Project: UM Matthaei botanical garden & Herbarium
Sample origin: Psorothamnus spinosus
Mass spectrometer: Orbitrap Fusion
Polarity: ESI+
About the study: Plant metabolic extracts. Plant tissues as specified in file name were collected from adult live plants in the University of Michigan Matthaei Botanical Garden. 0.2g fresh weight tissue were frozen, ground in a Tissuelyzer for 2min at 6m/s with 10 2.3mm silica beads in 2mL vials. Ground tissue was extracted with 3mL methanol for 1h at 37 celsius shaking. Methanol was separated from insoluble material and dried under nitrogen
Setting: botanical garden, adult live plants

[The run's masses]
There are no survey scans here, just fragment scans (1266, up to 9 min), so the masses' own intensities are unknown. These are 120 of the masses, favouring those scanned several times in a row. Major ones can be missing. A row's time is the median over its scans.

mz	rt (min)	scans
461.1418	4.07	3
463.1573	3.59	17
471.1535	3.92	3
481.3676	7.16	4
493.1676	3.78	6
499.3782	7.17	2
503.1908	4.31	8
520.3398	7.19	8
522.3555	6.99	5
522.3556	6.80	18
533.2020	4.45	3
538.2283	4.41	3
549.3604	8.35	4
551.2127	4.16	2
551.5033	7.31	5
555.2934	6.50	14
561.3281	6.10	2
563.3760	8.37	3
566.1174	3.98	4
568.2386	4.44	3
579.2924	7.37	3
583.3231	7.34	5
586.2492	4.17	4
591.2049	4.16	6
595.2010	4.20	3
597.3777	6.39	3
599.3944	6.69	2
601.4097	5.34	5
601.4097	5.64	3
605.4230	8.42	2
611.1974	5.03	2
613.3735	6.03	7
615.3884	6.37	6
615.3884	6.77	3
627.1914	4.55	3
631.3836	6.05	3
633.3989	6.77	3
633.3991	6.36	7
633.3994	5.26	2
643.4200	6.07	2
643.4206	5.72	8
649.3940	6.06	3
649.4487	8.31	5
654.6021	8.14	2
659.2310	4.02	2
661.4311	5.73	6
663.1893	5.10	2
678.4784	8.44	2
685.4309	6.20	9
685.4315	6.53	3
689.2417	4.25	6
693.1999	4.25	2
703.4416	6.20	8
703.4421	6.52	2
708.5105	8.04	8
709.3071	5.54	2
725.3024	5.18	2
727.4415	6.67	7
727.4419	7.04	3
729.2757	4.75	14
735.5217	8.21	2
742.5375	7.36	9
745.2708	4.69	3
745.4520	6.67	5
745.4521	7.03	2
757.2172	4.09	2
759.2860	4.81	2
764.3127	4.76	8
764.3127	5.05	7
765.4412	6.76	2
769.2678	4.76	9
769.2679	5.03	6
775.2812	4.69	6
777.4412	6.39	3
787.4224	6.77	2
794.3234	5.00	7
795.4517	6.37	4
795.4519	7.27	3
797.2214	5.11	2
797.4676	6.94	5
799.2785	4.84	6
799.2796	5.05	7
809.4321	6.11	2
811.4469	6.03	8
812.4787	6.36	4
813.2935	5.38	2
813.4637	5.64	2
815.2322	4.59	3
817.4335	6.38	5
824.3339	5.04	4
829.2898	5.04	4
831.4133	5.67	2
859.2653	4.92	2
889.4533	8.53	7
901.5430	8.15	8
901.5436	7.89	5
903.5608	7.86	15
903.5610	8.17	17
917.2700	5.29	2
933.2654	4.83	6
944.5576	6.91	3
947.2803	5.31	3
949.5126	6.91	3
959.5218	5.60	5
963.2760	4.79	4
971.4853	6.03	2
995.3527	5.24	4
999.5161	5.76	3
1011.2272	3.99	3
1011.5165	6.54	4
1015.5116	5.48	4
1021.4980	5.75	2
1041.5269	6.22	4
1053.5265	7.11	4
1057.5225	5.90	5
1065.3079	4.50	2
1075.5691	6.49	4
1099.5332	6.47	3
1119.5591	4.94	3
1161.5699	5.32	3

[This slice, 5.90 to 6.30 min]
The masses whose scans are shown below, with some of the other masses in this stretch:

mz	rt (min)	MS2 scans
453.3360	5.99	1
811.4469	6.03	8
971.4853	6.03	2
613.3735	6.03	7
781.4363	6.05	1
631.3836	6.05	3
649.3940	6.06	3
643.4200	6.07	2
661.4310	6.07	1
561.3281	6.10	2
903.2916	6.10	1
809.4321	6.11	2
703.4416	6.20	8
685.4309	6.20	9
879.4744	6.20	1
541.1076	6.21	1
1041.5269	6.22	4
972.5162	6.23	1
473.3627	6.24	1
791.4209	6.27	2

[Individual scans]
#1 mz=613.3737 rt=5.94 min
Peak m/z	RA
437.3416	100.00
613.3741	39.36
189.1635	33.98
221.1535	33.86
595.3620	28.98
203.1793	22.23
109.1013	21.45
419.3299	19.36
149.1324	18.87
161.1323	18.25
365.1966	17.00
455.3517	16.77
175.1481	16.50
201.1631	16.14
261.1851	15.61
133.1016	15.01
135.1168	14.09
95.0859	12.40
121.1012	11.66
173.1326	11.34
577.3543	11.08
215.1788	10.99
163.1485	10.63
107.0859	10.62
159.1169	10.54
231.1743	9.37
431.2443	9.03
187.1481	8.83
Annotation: The ion is C36H53O8+. Confidence 0.99.
Annotated peaks:
  95.0859 C7H11+
  107.0859 C8H11+
  109.1013 C8H13+
  121.1012 C9H13+
  133.1016 C10H13+
  135.1168 C10H15+
  149.1324 C11H17+
  159.1169 C12H15+
  161.1323 C12H17+
  163.1485 C12H19+
  173.1326 C13H17+
  175.1481 C13H19+
  187.1481 C14H19+
  189.1635 C14H21+
  201.1631 C15H21+
  203.1793 C15H23+
  215.1788 C16H23+
  221.1535 C14H21O2+
  231.1743 C16H23O+
  261.1851 C17H25O2+
  365.1966 C20H29O6+
  419.3299 C30H43O+
  431.2443 C25H35O6+
  437.3416 C30H45O2+
  455.3517 C30H47O3+
  577.3543 C36H49O6+ loss of 2 H2O
  595.3620 C36H51O7+ loss of H2O
  613.3741 precursor

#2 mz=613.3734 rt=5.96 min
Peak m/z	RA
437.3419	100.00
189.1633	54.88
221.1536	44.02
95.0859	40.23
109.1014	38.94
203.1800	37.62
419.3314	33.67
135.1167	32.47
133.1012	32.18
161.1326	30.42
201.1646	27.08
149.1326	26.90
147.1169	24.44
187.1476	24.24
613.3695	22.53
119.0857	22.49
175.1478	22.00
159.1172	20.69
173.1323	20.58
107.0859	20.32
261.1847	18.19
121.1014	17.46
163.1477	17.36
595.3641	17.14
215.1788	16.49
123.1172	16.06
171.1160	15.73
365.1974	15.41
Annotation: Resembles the [M+H]+ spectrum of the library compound (CC(=O)OCC1(C)C(OC(C)=O)CCC2(C)CC3CCC4C(=CC(=O)C5C(C)(C)C(OC(C)=O)CCC45C)CC3(C)CC21, m/z 599.3942); the precursor differs by +O -H2. Ion C36H53O8+, neutral C36H52O8. Probably CH2 oxidized to a carbonyl; the site is not known. Treat the relationship as a lead only.
Annotated peaks:
  95.0859 C7H11+
  107.0859 C8H11+
  109.1014 C8H13+
  119.0857 C9H11+
  121.1014 C9H13+
  123.1172 C9H15+
  133.1012 C10H13+
  135.1167 C10H15+
  147.1169 C11H15+
  149.1326 C11H17+
  159.1172 C12H15+
  161.1326 C12H17+
  163.1477 C12H19+
  173.1323 C13H17+
  175.1478 C13H19+
  187.1476 C14H19+
  189.1633 C14H21+
  201.1646 C15H21+
  203.1800 C15H23+
  215.1788 C16H23+
  261.1847 C17H25O2+
  419.3314 C30H43O+
  437.3419 C30H45O2+
  595.3641 C36H51O7+ loss of H2O
  613.3695 precursor

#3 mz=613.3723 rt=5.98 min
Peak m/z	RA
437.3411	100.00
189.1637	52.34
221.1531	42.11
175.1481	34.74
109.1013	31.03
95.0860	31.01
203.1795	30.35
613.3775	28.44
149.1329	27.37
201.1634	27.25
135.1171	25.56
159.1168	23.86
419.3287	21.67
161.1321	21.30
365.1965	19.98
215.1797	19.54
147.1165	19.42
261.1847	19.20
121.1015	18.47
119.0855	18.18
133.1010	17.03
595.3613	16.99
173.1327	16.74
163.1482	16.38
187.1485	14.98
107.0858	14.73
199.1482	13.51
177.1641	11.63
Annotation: Level 3: related to the [M+H]+ ion of a known compound, CC(=O)OCC1(C)C(OC(C)=O)CCC2(C)CC3CCC4C(=CC(=O)C5C(C)(C)C(OC(C)=O)CCC45C)CC3(C)CC21, with +O -H2 (+13.9793 Da). So [M+H]+ of C36H52O8. Treat the relationship as a lead only.
Annotated peaks:
  95.0860 C7H11+
  107.0858 C8H11+
  109.1013 C8H13+
  119.0855 C9H11+
  121.1015 C9H13+
  133.1010 C10H13+
  135.1171 C10H15+
  147.1165 C11H15+
  149.1329 C11H17+
  159.1168 C12H15+
  161.1321 C12H17+
  163.1482 C12H19+
  173.1327 C13H17+
  175.1481 C13H19+
  177.1641 C13H21+
  187.1485 C14H19+
  189.1637 C14H21+
  199.1482 C15H19+
  201.1634 C15H21+
  203.1795 C15H23+
  215.1797 C16H23+
  261.1847 C17H25O2+
  437.3411 C30H45O2+
  595.3613 C36H51O7+ loss of H2O
  613.3775 precursor

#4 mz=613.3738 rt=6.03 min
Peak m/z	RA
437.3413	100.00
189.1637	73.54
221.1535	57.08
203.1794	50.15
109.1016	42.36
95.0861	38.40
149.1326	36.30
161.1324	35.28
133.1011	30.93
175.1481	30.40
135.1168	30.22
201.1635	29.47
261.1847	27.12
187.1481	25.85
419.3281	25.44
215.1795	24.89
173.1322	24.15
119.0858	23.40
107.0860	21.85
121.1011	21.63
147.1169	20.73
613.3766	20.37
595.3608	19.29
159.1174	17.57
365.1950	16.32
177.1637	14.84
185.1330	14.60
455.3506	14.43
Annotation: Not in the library, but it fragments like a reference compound (CC(=O)OCC1(C)C(OC(C)=O)CCC2(C)CC3CCC4=C(CC(=O)C5C4(C)CCC(OC(C)=O)C5(C)C)CC3(C)CC21) offset by +13.9793 = +O -H2. Formula C36H52O8, [M+H]+. Likely change: CH2 oxidized to a carbonyl. Treat the relationship as a lead only.
Annotated peaks:
  95.0861 C7H11+
  107.0860 C8H11+
  109.1016 C8H13+
  119.0858 C9H11+
  121.1011 C9H13+
  133.1011 C10H13+
  135.1168 C10H15+
  147.1169 C11H15+
  149.1326 C11H17+
  159.1174 C12H15+
  161.1324 C12H17+
  173.1322 C13H17+
  175.1481 C13H19+
  177.1637 C13H21+
  187.1481 C14H19+
  189.1637 C14H21+
  201.1635 C15H21+
  203.1794 C15H23+
  215.1795 C16H23+
  261.1847 C17H25O2+
  437.3413 C30H45O2+
  595.3608 C36H51O7+ loss of H2O
  613.3766 precursor

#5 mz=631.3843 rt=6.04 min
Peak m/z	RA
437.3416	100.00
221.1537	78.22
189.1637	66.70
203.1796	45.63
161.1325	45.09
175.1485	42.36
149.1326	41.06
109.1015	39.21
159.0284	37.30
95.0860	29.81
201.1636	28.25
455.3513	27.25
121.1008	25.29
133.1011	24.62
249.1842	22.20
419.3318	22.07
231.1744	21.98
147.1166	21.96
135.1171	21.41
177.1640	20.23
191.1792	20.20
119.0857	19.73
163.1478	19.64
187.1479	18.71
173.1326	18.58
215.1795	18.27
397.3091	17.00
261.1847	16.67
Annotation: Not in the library, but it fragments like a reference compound (CC(=O)OCC1(C)C(OC(C)=O)CCC2(C)CC3CCC4C(=CC(=O)C5C(C)(C)C(OC(C)=O)CCC45C)CC3(C)CC21) offset by +31.9898 = +O2. That gives C36H54O9 ([M+H]+). The formula is firmer than the structure.
Annotated peaks:
  95.0860 C7H11+
  109.1015 C8H13+
  119.0857 C9H11+
  121.1008 C9H13+
  133.1011 C10H13+
  135.1171 C10H15+
  147.1166 C11H15+
  149.1326 C11H17+
  161.1325 C12H17+
  163.1478 C12H19+
  173.1326 C13H17+
  175.1485 C13H19+
  177.1640 C13H21+
  187.1479 C14H19+
  189.1637 C14H21+
  191.1792 C14H23+
  201.1636 C15H21+
  203.1796 C15H23+
  215.1795 C16H23+
  221.1537 C14H21O2+
  249.1842 C16H25O2+
  261.1847 C17H25O2+
  437.3416 C30H45O2+
  455.3513 C30H47O3+

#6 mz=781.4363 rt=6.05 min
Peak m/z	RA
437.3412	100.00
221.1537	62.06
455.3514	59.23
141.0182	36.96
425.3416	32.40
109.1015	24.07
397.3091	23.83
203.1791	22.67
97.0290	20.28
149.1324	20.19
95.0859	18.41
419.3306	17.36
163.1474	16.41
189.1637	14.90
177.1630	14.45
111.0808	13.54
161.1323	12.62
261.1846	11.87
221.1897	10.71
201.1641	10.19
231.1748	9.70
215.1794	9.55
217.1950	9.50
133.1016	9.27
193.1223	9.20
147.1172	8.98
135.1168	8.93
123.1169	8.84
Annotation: Level 3: related to the [M+H]+ ion of Cauloside C, CC1(C)CCC2(C(=O)O)CCC3(C)C(=CCC4C5(C)CCC(OC6OCC(O)C(O)C6OC6OC(CO)C(O)C(O)C6O)C(C)(CO)C5CCC43C)C2C1, with +O -H2 (+13.9793 Da). That gives C41H64O14 ([M+H]+). Treat the relationship as a lead only.
Annotated peaks:
  95.0859 C7H11+
  97.0290 C5H5O2+
  109.1015 C8H13+
  111.0808 C7H11O+
  123.1169 C9H15+
  133.1016 C10H13+
  135.1168 C10H15+
  141.0182 C6H5O4+
  147.1172 C11H15+
  149.1324 C11H17+
  161.1323 C12H17+
  163.1474 C12H19+
  177.1630 C13H21+
  189.1637 C14H21+
  201.1641 C15H21+
  203.1791 C15H23+
  215.1794 C16H23+
  221.1537 C14H21O2+
  221.1897 C15H25O+
  397.3091 C27H41O2+
  425.3416 C29H45O2+
  437.3412 C30H45O2+
  455.3514 C30H47O3+

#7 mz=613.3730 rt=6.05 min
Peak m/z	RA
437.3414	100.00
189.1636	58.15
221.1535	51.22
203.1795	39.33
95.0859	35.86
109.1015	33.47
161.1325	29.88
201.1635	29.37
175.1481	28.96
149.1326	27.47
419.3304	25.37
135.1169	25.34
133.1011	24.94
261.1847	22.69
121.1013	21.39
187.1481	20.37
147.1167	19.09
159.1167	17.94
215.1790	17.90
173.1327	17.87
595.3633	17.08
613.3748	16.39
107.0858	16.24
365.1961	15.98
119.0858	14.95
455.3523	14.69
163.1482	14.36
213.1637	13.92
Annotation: Appears at about the same time as scan 5, and the two masses fit one molecule, C36H54O9, as [M+H]+ there and [M+H-H2O]+ here. The ion is then C36H53O8+.
Annotated peaks:
  95.0859 C7H11+
  107.0858 C8H11+
  109.1015 C8H13+
  119.0858 C9H11+
  121.1013 C9H13+
  133.1011 C10H13+
  135.1169 C10H15+
  147.1167 C11H15+
  149.1326 C11H17+
  159.1167 C12H15+
  161.1325 C12H17+
  163.1482 C12H19+
  173.1327 C13H17+
  175.1481 C13H19+
  187.1481 C14H19+
  189.1636 C14H21+
  201.1635 C15H21+
  203.1795 C15H23+
  213.1637 C16H21+
  215.1790 C16H23+
  261.1847 C17H25O2+
  419.3304 C30H43O+
  437.3414 C30H45O2+
  595.3633 C36H51O7+ loss of H2O
  613.3748 precursor

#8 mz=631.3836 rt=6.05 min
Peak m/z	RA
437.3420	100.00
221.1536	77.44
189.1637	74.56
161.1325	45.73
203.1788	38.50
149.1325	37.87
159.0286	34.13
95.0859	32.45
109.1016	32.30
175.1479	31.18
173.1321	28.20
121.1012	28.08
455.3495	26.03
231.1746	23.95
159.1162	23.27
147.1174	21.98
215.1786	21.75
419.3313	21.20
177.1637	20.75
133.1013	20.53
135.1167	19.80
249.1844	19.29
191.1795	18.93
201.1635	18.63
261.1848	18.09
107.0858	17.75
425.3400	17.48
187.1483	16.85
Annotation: The ion is C36H55O9+. Confidence 0.99.
Annotated peaks:
  95.0859 C7H11+
  107.0858 C8H11+
  109.1016 C8H13+
  121.1012 C9H13+
  133.1013 C10H13+
  135.1167 C10H15+
  147.1174 C11H15+
  149.1325 C11H17+
  159.0286 C6H7O5+
  159.1162 C12H15+
  161.1325 C12H17+
  173.1321 C13H17+
  175.1479 C13H19+
  177.1637 C13H21+
  187.1483 C14H19+
  189.1637 C14H21+
  191.1795 C14H23+
  201.1635 C15H21+
  203.1788 C15H23+
  215.1786 C16H23+
  221.1536 C14H21O2+
  231.1746 C16H23O+
  249.1844 C16H25O2+
  261.1848 C17H25O2+
  419.3313 C30H43O+
  425.3400 C29H45O2+
  437.3420 C30H45O2+

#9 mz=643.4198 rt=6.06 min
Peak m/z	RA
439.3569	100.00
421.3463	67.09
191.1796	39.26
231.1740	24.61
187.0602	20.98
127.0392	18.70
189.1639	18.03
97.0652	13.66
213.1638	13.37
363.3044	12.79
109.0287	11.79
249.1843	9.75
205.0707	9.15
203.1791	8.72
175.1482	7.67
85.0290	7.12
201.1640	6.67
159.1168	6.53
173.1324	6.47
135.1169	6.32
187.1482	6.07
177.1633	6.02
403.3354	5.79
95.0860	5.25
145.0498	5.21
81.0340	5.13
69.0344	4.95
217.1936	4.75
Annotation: The ion is C38H59O8+. Confidence 0.94. Class: Prenol lipids.
Annotated peaks:
  69.0344 C4H5O+
  81.0340 C5H5O+
  85.0290 C4H5O2+
  95.0860 C7H11+
  97.0652 C6H9O+
  109.0287 C6H5O2+
  127.0392 C6H7O3+
  135.1169 C10H15+
  145.0498 C6H9O4+
  159.1168 C12H15+
  173.1324 C13H17+
  175.1482 C13H19+
  177.1633 C13H21+
  187.0602 C8H11O5+
  187.1482 C14H19+
  189.1639 C14H21+
  191.1796 C14H23+
  201.1640 C15H21+
  203.1791 C15H23+
  205.0707 C8H13O6+
  213.1638 C16H21+
  231.1740 C16H23O+
  249.1843 C16H25O2+
  363.3044 C27H39+
  403.3354 C30H43+
  421.3463 C30H45O+
  439.3569 C30H47O2+

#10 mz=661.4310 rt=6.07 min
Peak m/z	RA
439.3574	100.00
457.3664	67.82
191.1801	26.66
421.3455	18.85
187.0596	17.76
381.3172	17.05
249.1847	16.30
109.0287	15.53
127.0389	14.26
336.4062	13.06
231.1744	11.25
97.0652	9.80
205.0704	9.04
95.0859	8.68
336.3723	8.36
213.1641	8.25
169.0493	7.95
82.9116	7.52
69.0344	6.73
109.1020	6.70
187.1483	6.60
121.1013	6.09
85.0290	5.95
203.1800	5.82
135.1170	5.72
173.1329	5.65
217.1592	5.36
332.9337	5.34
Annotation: C38H61O9+; most likely C38H60O9 as [M+H]+. No structure assigned. Confidence 0.92.
Annotated peaks:
  69.0344 C4H5O+
  85.0290 C4H5O2+
  95.0859 C7H11+
  97.0652 C6H9O+
  109.0287 C6H5O2+
  109.1020 C8H13+
  121.1013 C9H13+
  127.0389 C6H7O3+
  135.1170 C10H15+
  169.0493 C8H9O4+
  173.1329 C13H17+
  187.0596 C8H11O5+
  187.1483 C14H19+
  191.1801 C14H23+
  203.1800 C15H23+
  205.0704 C8H13O6+
  213.1641 C16H21+
  217.1592 C15H21O+
  231.1744 C16H23O+
  249.1847 C16H25O2+
  381.3172 C27H41O+
  421.3455 C30H45O+
  439.3574 C30H47O2+
  457.3664 C30H49O3+

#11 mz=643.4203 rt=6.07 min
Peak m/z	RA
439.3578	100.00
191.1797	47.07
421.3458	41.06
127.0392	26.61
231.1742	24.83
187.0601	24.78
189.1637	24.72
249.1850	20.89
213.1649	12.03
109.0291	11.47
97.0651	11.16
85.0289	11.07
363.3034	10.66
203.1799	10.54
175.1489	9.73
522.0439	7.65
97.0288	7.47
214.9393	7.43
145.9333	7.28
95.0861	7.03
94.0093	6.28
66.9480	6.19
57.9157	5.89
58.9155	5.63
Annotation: Appears at about the same time as scan 10, and the two masses fit one molecule, C38H60O9, as [M+H]+ there and [M+H-H2O]+ here. The ion is then C38H59O8+.
Annotated peaks:
  85.0289 C4H5O2+
  95.0861 C7H11+
  97.0288 C5H5O2+
  97.0651 C6H9O+
  109.0291 C6H5O2+
  127.0392 C6H7O3+
  175.1489 C13H19+
  187.0601 C8H11O5+
  189.1637 C14H21+
  191.1797 C14H23+
  203.1799 C15H23+
  213.1649 C16H21+
  231.1742 C16H23O+
  249.1850 C16H25O2+
  363.3034 C27H39+
  421.3458 C30H45O+
  439.3578 C30H47O2+

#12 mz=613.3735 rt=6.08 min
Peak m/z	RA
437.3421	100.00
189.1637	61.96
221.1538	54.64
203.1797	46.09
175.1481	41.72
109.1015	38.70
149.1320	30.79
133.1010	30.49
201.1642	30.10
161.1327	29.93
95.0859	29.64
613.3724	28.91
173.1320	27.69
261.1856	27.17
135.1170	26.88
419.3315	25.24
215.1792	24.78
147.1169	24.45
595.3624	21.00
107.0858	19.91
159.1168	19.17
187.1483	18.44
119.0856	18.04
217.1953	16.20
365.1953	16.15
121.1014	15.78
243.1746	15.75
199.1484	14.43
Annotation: Comes out with scan 5, and the two masses fit one molecule, C36H54O9, as [M+H]+ there and [M+H-H2O]+ here. So this ion is probably C36H53O8+.
Annotated peaks:
  95.0859 C7H11+
  107.0858 C8H11+
  109.1015 C8H13+
  119.0856 C9H11+
  121.1014 C9H13+
  133.1010 C10H13+
  135.1170 C10H15+
  147.1169 C11H15+
  149.1320 C11H17+
  159.1168 C12H15+
  161.1327 C12H17+
  173.1320 C13H17+
  175.1481 C13H19+
  187.1483 C14H19+
  189.1637 C14H21+
  199.1484 C15H19+
  201.1642 C15H21+
  203.1797 C15H23+
  215.1792 C16H23+
  217.1953 C16H25+
  243.1746 C17H23O+
  261.1856 C17H25O2+
  419.3315 C30H43O+
  437.3421 C30H45O2+
  595.3624 C36H51O7+ loss of H2O
  613.3724 precursor

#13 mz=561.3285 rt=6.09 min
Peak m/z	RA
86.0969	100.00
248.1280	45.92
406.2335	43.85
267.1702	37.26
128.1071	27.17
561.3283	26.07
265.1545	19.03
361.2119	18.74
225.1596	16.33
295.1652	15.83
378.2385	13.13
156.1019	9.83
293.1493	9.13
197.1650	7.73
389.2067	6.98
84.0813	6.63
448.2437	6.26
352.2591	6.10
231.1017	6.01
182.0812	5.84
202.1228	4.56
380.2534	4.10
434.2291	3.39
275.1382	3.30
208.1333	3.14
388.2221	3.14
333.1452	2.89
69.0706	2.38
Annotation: C29H45N4O7+; most likely C29H44N4O7 as [M+H]+. No structure assigned. Confidence 0.97. Class: Carboxylic acids and derivatives.
Annotated peaks:
  84.0813 C5H10N+
  86.0969 C5H12N+
  128.1071 C7H14NO+
  156.1019 C8H14NO2+
  182.0812 C9H12NO3+
  197.1650 C11H21N2O+
  202.1228 C13H16NO+
  225.1596 C12H21N2O2+
  231.1017 C14H15O3+
  248.1280 C14H18NO3+
  265.1545 C14H21N2O3+
  267.1702 C14H23N2O3+
  293.1493 C15H21N2O4+
  295.1652 C15H23N2O4+
  352.2591 C19H34N3O3+
  361.2119 C20H29N2O4+
  378.2385 C20H32N3O4+
  380.2534 C20H34N3O4+
  389.2067 C21H29N2O5+
  406.2335 C21H32N3O5+
  448.2437 C23H34N3O6+
  561.3283 precursor

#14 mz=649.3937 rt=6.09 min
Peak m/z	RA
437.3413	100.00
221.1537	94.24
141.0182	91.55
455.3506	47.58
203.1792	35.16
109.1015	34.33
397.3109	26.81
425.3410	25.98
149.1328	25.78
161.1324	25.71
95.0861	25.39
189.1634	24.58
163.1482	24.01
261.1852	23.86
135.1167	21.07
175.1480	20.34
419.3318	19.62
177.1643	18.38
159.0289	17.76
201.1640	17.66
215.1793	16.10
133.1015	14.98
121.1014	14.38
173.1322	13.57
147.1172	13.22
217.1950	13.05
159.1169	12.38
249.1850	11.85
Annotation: [M+H]+ of C36H56O10; probably CC1(C)CCC2(C(=O)O)CCC3(C)C(=CCC4C5(C)CCC(OC6OC(C(=O)O)C(O)C(O)C6O)C(C)(CO)C5CCC43C)C2C1 or a near isomer. Confidence 0.71.
Annotated peaks:
  95.0861 C7H11+
  109.1015 C8H13+
  121.1014 C9H13+
  133.1015 C10H13+
  135.1167 C10H15+
  141.0182 C6H5O4+
  147.1172 C11H15+
  149.1328 C11H17+
  159.0289 C6H7O5+
  159.1169 C12H15+
  161.1324 C12H17+
  163.1482 C12H19+
  173.1322 C13H17+
  175.1480 C13H19+
  177.1643 C13H21+
  189.1634 C14H21+
  201.1640 C15H21+
  203.1792 C15H23+
  215.1793 C16H23+
  217.1950 C16H25+
  221.1537 C14H21O2+
  249.1850 C16H25O2+
  261.1852 C17H25O2+
  397.3109 C27H41O2+
  419.3318 C30H43O+
  425.3410 C29H45O2+
  437.3413 C30H45O2+
  455.3506 C30H47O3+

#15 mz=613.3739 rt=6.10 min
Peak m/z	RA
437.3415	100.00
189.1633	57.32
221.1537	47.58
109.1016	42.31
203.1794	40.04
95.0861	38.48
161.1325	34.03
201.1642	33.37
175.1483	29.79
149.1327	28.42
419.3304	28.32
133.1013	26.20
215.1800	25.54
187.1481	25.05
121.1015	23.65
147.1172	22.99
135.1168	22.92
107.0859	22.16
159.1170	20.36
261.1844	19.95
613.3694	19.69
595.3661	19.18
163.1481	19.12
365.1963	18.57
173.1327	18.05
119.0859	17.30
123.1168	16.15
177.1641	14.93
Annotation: Appears at about the same time as scan 14, and together they fit one molecule, C36H56O10, as [M+H]+ there and [M+H-2H2O]+ here. That would make the ion C36H53O8+.
Annotated peaks:
  95.0861 C7H11+
  107.0859 C8H11+
  109.1016 C8H13+
  119.0859 C9H11+
  121.1015 C9H13+
  123.1168 C9H15+
  133.1013 C10H13+
  135.1168 C10H15+
  147.1172 C11H15+
  149.1327 C11H17+
  159.1170 C12H15+
  161.1325 C12H17+
  163.1481 C12H19+
  173.1327 C13H17+
  175.1483 C13H19+
  177.1641 C13H21+
  187.1481 C14H19+
  189.1633 C14H21+
  201.1642 C15H21+
  203.1794 C15H23+
  215.1800 C16H23+
  261.1844 C17H25O2+
  419.3304 C30H43O+
  437.3415 C30H45O2+
  595.3661 C36H51O7+ loss of H2O
  613.3694 precursor

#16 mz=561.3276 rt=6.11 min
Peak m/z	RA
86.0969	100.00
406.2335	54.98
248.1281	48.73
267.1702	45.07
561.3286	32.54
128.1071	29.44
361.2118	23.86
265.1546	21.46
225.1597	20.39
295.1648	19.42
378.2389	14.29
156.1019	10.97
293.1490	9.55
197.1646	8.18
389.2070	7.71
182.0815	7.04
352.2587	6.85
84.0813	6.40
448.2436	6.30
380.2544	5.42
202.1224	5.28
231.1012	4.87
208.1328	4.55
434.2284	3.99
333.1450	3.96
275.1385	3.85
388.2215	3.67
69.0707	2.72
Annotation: C29H45N4O7+; most likely C29H44N4O7 as [M+H]+. No structure assigned. Confidence 0.97. Class: Carboxylic acids and derivatives.
Annotated peaks:
  84.0813 C5H10N+
  86.0969 C5H12N+
  128.1071 C7H14NO+
  156.1019 C8H14NO2+
  182.0815 C9H12NO3+
  197.1646 C11H21N2O+
  202.1224 C13H16NO+
  208.1328 C12H18NO2+
  225.1597 C12H21N2O2+
  231.1012 C14H15O3+
  248.1281 C14H18NO3+
  265.1546 C14H21N2O3+
  267.1702 C14H23N2O3+
  293.1490 C15H21N2O4+
  295.1648 C15H23N2O4+
  352.2587 C19H34N3O3+
  361.2118 C20H29N2O4+
  378.2389 C20H32N3O4+
  380.2544 C20H34N3O4+
  389.2070 C21H29N2O5+
  406.2335 C21H32N3O5+
  448.2436 C23H34N3O6+
  561.3286 precursor

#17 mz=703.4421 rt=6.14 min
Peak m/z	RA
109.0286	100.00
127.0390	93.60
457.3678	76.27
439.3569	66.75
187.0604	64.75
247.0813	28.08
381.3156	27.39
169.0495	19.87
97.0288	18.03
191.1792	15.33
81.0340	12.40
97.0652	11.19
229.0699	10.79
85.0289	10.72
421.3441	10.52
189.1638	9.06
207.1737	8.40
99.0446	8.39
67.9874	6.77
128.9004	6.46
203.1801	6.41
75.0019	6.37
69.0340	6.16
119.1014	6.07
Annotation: C40H63O10+; most likely C40H62O10 as [M+H]+. No structure assigned. Confidence 0.87. Class: Prenol lipids.
Annotated peaks:
  69.0340 C4H5O+
  81.0340 C5H5O+
  85.0289 C4H5O2+
  97.0288 C5H5O2+
  97.0652 C6H9O+
  99.0446 C5H7O2+
  109.0286 C6H5O2+
  127.0390 C6H7O3+
  169.0495 C8H9O4+
  187.0604 C8H11O5+
  189.1638 C14H21+
  191.1792 C14H23+
  203.1801 C15H23+
  207.1737 C14H23O+
  229.0699 C10H13O6+
  247.0813 C10H15O7+
  381.3156 C27H41O+
  439.3569 C30H47O2+
  457.3678 C30H49O3+

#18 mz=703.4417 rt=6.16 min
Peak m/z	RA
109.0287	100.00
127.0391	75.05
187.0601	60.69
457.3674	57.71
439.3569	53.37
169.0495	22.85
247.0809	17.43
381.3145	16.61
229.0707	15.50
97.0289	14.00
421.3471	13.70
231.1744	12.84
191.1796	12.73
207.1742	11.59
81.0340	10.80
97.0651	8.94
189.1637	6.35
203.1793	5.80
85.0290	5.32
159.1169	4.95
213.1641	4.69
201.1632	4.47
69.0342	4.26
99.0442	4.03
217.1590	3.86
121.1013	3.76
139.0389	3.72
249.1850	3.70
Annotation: C40H63O10+; most likely C40H62O10 as [M+H]+. No structure assigned. Confidence 0.86. Class: Prenol lipids.
Annotated peaks:
  69.0342 C4H5O+
  81.0340 C5H5O+
  85.0290 C4H5O2+
  97.0289 C5H5O2+
  97.0651 C6H9O+
  99.0442 C5H7O2+
  109.0287 C6H5O2+
  127.0391 C6H7O3+
  159.1169 C12H15+
  169.0495 C8H9O4+
  187.0601 C8H11O5+
  189.1637 C14H21+
  191.1796 C14H23+
  201.1632 C15H21+
  203.1793 C15H23+
  207.1742 C14H23O+
  213.1641 C16H21+
  229.0707 C10H13O6+
  231.1744 C16H23O+
  247.0809 C10H15O7+
  381.3145 C27H41O+
  421.3471 C30H45O+
  439.3569 C30H47O2+
  457.3674 C30H49O3+

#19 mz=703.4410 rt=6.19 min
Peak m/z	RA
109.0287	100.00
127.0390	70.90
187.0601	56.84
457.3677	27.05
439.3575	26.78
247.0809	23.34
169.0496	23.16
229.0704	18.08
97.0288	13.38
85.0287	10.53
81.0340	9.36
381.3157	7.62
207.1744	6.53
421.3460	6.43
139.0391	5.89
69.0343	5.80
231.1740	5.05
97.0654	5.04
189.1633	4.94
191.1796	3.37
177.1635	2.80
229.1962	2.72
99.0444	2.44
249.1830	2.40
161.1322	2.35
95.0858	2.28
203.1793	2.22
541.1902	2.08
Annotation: C40H63O10+; most likely C40H62O10 as [M+H]+. No structure assigned. Confidence 0.87. Class: Prenol lipids.
Annotated peaks:
  69.0343 C4H5O+
  81.0340 C5H5O+
  85.0287 C4H5O2+
  97.0288 C5H5O2+
  97.0654 C6H9O+
  109.0287 C6H5O2+
  127.0390 C6H7O3+
  139.0391 C7H7O3+
  169.0496 C8H9O4+
  187.0601 C8H11O5+
  189.1633 C14H21+
  207.1744 C14H23O+
  229.0704 C10H13O6+
  231.1740 C16H23O+
  247.0809 C10H15O7+
  381.3157 C27H41O+
  421.3460 C30H45O+
  439.3575 C30H47O2+
  457.3677 C30H49O3+

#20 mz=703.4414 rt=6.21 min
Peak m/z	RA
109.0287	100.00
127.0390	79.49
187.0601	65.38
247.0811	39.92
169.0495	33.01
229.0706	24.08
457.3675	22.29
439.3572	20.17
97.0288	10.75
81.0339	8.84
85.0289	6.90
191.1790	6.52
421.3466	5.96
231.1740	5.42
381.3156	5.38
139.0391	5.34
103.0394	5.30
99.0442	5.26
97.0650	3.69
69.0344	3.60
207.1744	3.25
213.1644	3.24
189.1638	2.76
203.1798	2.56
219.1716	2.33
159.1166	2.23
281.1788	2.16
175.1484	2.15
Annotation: C40H63O10+; most likely C40H62O10 as [M+H]+. No structure assigned. Confidence 0.87. Class: Prenol lipids.
Annotated peaks:
  81.0339 C5H5O+
  85.0289 C4H5O2+
  97.0288 C5H5O2+
  99.0442 C5H7O2+
  103.0394 C4H7O3+
  109.0287 C6H5O2+
  127.0390 C6H7O3+
  139.0391 C7H7O3+
  169.0495 C8H9O4+
  187.0601 C8H11O5+
  191.1790 C14H23+
  229.0706 C10H13O6+
  231.1740 C16H23O+
  247.0811 C10H15O7+
  381.3156 C27H41O+
  421.3466 C30H45O+
  439.3572 C30H47O2+
  457.3675 C30H49O3+

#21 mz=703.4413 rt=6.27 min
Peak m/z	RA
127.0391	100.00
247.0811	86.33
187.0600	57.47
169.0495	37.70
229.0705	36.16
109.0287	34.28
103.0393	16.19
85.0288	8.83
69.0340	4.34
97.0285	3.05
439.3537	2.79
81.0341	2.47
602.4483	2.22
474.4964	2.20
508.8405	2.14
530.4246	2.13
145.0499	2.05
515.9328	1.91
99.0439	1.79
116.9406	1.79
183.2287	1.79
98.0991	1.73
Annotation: The ion is C40H63O10+. Confidence 0.98. Class: Prenol lipids.
Annotated peaks:
  69.0340 C4H5O+
  85.0288 C4H5O2+
  103.0393 C4H7O3+
  109.0287 C6H5O2+
  127.0391 C6H7O3+
  169.0495 C8H9O4+
  187.0600 C8H11O5+
  229.0705 C10H13O6+
  247.0811 C10H15O7+

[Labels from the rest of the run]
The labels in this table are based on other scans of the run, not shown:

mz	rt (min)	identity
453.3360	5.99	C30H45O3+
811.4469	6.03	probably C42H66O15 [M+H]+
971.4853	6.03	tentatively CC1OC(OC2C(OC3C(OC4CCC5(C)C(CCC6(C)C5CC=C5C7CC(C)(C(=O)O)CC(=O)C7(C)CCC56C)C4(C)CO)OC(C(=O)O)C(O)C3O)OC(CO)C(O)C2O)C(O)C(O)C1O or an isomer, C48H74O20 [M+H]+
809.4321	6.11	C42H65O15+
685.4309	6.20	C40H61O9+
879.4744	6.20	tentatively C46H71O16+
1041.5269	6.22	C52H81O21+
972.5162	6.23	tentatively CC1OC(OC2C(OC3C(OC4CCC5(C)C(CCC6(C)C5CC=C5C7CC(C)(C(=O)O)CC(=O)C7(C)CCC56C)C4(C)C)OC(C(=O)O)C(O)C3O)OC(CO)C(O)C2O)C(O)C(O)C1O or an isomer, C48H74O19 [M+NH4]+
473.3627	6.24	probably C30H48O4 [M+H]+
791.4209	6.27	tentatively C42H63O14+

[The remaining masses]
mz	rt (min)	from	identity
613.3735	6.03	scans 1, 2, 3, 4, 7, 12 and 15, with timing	probably [M+H-2H2O]+ of the molecule that gives 649.3940 (C36H56O10)
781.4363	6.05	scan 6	probably C41H64O14 [M+H]+
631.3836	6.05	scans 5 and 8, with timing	probably [M+H-H2O]+ of the molecule that gives 649.3940 (C36H56O10)
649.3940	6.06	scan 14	likely CC1(C)CCC2(C(=O)O)CCC3(C)C(=CCC4C5(C)CCC(OC6OC(C(=O)O)C(O)C(O)C6O)C(C)(CO)C5CCC43C)C2C1 or an isomer, C36H56O10 [M+H]+
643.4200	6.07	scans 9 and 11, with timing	probably [M+H-H2O]+ of the molecule that gives 661.4310 (C38H60O9)
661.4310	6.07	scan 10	probably C38H60O9 [M+H]+
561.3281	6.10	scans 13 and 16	probably C29H44N4O7 [M+H]+
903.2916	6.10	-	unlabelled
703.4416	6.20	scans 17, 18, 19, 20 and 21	probably C40H62O10 [M+H]+
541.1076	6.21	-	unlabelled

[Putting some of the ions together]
- At 6.06 min, 3 masses probably come from one molecule, likely CC1(C)CCC2(C(=O)O)CCC3(C)C(=CCC4C5(C)CCC(OC6OC(C(=O)O)C(O)C(O)C6O)C(C)(CO)C5CCC43C)C2C1 or an isomer (C36H56O10): 649.3940 [M+H]+, 631.3836 [M+H-H2O]+ and 613.3735 [M+H-2H2O]+.
- At 6.07 min, 2 masses probably come from one molecule, C38H60O9: 661.4310 [M+H]+ and 643.4200 [M+H-H2O]+.